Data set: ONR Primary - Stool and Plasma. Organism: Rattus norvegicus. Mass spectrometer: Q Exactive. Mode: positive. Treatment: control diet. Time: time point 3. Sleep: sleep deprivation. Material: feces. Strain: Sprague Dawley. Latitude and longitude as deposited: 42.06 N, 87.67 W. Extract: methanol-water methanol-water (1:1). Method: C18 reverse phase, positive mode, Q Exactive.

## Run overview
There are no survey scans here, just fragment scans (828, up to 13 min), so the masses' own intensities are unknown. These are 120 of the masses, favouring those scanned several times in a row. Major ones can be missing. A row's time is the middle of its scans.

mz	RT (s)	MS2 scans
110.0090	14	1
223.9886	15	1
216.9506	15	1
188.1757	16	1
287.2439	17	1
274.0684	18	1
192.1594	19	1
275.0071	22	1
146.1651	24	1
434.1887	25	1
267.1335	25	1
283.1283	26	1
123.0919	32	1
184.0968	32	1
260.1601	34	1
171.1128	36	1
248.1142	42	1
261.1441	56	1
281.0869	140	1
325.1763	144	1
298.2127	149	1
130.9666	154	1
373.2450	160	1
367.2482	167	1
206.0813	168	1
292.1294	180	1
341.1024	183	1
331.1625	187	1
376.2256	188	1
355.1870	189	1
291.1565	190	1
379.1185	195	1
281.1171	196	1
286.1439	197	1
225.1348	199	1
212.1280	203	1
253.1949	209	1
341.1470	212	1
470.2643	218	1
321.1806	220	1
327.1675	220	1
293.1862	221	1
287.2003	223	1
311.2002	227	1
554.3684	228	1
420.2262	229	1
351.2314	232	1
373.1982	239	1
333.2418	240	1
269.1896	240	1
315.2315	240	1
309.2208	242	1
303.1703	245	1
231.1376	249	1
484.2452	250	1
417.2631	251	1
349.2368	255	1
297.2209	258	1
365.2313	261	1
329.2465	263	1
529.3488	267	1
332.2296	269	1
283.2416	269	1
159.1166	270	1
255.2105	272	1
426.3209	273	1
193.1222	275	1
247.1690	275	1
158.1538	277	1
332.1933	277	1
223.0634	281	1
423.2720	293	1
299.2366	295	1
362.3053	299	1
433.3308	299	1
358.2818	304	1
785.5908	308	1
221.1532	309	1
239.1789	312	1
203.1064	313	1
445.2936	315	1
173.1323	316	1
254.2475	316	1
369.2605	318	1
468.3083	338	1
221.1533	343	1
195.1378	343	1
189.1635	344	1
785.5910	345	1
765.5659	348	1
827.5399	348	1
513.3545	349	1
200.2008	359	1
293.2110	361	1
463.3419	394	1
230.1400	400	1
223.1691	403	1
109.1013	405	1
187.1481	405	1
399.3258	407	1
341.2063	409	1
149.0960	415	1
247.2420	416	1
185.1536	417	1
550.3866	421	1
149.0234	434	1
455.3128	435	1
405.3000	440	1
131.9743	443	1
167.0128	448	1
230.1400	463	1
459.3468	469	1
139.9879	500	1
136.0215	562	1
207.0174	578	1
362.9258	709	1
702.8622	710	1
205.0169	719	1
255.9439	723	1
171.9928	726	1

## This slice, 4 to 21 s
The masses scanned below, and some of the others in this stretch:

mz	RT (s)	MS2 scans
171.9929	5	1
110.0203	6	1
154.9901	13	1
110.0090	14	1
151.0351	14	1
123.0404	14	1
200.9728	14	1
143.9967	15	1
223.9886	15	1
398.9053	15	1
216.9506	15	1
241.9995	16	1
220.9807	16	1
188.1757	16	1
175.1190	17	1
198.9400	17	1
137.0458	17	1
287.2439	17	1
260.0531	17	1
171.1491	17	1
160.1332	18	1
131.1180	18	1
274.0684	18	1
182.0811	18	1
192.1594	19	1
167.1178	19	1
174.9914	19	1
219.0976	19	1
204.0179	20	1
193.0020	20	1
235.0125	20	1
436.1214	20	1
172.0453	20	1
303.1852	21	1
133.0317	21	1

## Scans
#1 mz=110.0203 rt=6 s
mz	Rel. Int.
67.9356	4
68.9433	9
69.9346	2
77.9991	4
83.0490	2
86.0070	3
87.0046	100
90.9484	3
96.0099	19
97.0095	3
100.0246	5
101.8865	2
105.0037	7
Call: Reads as inorganic or metal-containing ion. (p = 0.92)

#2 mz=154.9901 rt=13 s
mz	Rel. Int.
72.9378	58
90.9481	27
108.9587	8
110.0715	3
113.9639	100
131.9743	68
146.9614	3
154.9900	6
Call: Reads as inorganic or metal-containing ion. (p = 0.80)

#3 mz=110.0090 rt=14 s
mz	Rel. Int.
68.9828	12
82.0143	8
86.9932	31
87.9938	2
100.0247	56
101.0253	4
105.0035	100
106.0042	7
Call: Probably not a sample metabolite as such: magnesium adduct ion, MgC3H4NO2+. (p = 0.96)

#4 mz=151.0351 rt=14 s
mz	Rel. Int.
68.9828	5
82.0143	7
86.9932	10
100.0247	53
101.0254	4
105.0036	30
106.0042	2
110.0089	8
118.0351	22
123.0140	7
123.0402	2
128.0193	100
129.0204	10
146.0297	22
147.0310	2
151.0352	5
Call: Probably not a sample metabolite as such: magnesium adduct ion, MgC5H7N2O2+. (p = 0.79)

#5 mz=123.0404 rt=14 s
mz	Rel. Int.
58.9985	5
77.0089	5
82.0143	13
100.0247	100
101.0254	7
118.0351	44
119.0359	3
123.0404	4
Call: Probably not a sample metabolite as such: magnesium adduct ion, MgC4H7N2O+. (p = 0.89)

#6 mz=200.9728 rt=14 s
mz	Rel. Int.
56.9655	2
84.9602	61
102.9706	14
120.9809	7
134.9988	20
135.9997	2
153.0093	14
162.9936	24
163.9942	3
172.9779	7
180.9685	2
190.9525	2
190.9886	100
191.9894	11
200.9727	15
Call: Probably not a sample metabolite as such: calcium adduct ion, CaC8H3NO3+. (p = 0.93)

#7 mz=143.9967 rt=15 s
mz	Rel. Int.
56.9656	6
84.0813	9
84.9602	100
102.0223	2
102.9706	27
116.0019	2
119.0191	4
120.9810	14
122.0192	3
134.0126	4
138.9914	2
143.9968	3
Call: Reads as inorganic or metal-containing ion. (p = 0.80)

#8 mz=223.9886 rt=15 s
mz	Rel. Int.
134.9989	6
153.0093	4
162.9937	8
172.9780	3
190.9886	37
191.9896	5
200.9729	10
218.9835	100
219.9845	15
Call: Reads as metal adduct ion. (p = 0.58)

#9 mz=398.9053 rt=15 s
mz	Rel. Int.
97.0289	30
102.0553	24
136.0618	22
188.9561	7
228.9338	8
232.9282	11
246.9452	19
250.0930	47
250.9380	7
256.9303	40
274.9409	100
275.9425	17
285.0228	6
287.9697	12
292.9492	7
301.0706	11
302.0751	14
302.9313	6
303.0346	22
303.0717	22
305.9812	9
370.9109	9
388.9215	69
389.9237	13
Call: Reads as inorganic or metal-containing ion. (p = 0.80)

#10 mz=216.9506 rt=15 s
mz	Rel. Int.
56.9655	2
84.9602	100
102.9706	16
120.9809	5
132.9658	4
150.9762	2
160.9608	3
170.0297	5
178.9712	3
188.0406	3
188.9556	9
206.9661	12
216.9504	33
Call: Reads as inorganic or metal-containing ion. (p = 0.80)

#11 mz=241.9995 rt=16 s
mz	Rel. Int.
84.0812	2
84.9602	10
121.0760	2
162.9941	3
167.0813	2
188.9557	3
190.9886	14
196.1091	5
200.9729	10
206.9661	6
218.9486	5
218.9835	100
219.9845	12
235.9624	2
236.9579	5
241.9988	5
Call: Reads as inorganic or metal-containing ion. A better scan would help confirm this. (p = 0.78)

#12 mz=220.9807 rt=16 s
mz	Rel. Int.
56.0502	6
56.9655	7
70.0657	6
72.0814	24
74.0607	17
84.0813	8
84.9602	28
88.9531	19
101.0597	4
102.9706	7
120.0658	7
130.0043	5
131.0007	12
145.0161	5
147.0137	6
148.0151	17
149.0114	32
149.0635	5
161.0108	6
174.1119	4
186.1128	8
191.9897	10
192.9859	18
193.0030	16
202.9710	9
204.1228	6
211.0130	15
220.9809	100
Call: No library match. No formula scored well. Precursor loses H2O to 202.9710, CO to 192.9859.

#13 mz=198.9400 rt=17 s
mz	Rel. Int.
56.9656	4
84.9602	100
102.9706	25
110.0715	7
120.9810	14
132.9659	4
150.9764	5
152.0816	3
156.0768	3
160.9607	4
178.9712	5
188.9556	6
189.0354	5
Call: Reads as inorganic or metal-containing ion. (p = 0.80)

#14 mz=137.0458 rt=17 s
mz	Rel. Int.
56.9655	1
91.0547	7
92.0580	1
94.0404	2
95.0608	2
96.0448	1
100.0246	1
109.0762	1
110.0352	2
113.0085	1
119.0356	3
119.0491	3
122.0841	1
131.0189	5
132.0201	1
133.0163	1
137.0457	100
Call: The ion is C5H5N4O+.

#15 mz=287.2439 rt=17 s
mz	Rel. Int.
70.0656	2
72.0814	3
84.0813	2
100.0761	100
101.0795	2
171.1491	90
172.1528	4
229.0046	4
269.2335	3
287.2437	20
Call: [M+H]+ of C14H30N4O2, probably N1,N12-Diacetylspermine, CC(=O)NCCCNCCCCNCCCNC(C)=O. (p = 0.73).
Assigned peaks:
m/z 287.2437 precursor
m/z 171.1491 C9H19N2O+
m/z 100.0761 C5H10NO+
Chance of each structure for C14H30N4O2 [M+H]+:
N1,N12-Diacetylspermine, CC(=O)NCCCNCCCCNCCCNC(C)=O: 0.73
none of these: 0.27

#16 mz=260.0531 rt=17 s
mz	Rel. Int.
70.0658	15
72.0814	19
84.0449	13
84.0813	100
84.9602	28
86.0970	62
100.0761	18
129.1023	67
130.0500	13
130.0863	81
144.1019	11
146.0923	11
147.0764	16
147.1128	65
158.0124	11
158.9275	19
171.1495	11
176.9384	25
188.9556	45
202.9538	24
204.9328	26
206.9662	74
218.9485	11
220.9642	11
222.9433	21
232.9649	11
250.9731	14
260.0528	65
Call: Best ion formula, uncertain: C6H15NO8P+. This spectrum alone may not be enough to confirm it.

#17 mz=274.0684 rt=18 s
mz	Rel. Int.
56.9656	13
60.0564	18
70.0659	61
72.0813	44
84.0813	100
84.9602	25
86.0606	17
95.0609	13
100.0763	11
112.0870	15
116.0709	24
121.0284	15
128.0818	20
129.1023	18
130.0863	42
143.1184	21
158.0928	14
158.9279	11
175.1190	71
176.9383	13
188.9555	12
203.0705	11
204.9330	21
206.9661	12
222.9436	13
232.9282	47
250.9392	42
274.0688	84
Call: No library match. No formula scored well. Small ions: 158.0928 C6H12N3O2+, 130.0863 C6H12NO2+, 129.1023 C6H13N2O+, 128.0818 C5H10N3O+, 116.0709 C5H10NO2+, 112.0870 C5H10N3+, 100.0763 C5H10NO+, 86.0606 C4H8NO+, 84.0813 C5H10N+, 72.0813 C4H10N+. Possible markers: 84.0813 (lysine or pipecolate immonium).

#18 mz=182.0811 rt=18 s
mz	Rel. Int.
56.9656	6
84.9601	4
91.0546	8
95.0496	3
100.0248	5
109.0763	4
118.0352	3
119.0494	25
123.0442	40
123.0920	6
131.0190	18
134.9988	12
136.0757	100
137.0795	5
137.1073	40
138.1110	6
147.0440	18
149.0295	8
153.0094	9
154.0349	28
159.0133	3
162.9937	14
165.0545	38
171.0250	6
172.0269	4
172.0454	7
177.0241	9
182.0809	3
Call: [M+H]+ of C9H11NO3, probably Tyrosine, NC(Cc1ccc(O)cc1)C(=O)O. A better scan would help confirm this. (p = 0.71).
Assigned peaks:
m/z 182.0809 precursor
m/z 165.0545 C9H9O3+
m/z 147.0440 C9H7O2+
m/z 136.0757 C8H10NO+ tyrosine immonium
m/z 123.0442 C7H7O2+
m/z 119.0494 C8H7O+
m/z 91.0546 C7H7+ benzyl/tropylium
Chance of each structure for C9H11NO3 [M+H]+:
Tyrosine, NC(Cc1ccc(O)cc1)C(=O)O: 0.71
none of these: 0.29

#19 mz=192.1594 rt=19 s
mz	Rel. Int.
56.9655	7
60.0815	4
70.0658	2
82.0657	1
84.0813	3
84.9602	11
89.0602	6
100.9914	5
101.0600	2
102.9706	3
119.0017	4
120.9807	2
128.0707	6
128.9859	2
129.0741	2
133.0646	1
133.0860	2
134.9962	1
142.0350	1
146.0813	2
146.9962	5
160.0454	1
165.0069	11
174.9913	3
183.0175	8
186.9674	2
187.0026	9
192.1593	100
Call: The ion is C9H22NO3+. A better scan would help confirm this.

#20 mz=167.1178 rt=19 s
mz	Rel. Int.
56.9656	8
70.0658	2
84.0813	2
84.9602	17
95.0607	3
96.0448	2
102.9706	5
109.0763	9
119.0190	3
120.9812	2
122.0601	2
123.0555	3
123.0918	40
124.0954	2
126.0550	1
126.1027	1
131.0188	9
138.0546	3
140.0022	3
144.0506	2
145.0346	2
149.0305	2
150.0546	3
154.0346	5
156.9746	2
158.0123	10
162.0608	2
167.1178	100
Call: The ion is C9H15N2O+.

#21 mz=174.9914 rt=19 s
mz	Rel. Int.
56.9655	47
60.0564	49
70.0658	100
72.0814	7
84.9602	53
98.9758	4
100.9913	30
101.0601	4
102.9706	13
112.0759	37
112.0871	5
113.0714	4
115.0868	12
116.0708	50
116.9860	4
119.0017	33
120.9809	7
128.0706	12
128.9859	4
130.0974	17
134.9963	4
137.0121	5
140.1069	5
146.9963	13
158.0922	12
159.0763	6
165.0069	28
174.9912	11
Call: Probably not a sample metabolite as such: calcium adduct ion, CaC4H7O5+. (p = 0.59)

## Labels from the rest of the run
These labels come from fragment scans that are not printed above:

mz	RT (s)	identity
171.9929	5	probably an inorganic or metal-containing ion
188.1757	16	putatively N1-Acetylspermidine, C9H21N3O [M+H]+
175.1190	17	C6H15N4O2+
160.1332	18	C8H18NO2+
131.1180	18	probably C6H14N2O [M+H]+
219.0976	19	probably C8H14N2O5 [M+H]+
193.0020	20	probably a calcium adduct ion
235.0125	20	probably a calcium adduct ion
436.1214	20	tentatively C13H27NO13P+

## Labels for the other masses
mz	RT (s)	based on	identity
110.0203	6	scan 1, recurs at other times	probably an inorganic or metal-containing ion (perhaps background, or a peak's tail)
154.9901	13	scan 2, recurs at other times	probably an inorganic or metal-containing ion (perhaps background, or a peak's tail)
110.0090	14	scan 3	probably a magnesium adduct ion
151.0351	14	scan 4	probably a magnesium adduct ion
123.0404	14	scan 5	probably a magnesium adduct ion
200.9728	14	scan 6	probably a calcium adduct ion
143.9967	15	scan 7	probably an inorganic or metal-containing ion
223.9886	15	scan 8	probably a metal adduct ion
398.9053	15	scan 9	probably an inorganic or metal-containing ion
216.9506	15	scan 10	probably an inorganic or metal-containing ion
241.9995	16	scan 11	probably an inorganic or metal-containing ion
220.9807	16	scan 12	unlabelled
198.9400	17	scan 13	probably an inorganic or metal-containing ion
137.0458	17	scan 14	probably C5H5N4O+
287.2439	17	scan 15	likely N1,N12-Diacetylspermine, C14H30N4O2 [M+H]+
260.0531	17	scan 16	tentatively C6H15NO8P+
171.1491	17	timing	probably [M+H-NH3]+ of the molecule that gives 188.1757 (putatively N1-Acetylspermidine)
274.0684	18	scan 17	unlabelled
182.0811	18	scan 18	likely Tyrosine, C9H11NO3 [M+H]+
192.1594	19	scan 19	probably C9H22NO3+
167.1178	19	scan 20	probably C9H15N2O+
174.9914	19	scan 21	probably a calcium adduct ion
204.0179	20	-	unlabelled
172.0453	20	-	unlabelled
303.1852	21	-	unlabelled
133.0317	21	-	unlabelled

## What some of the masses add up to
- At 16 s, 2 masses probably come from one molecule, putatively N1-Acetylspermidine (C9H21N3O): 188.1757 [M+H]+ and 171.1491 [M+H-NH3]+.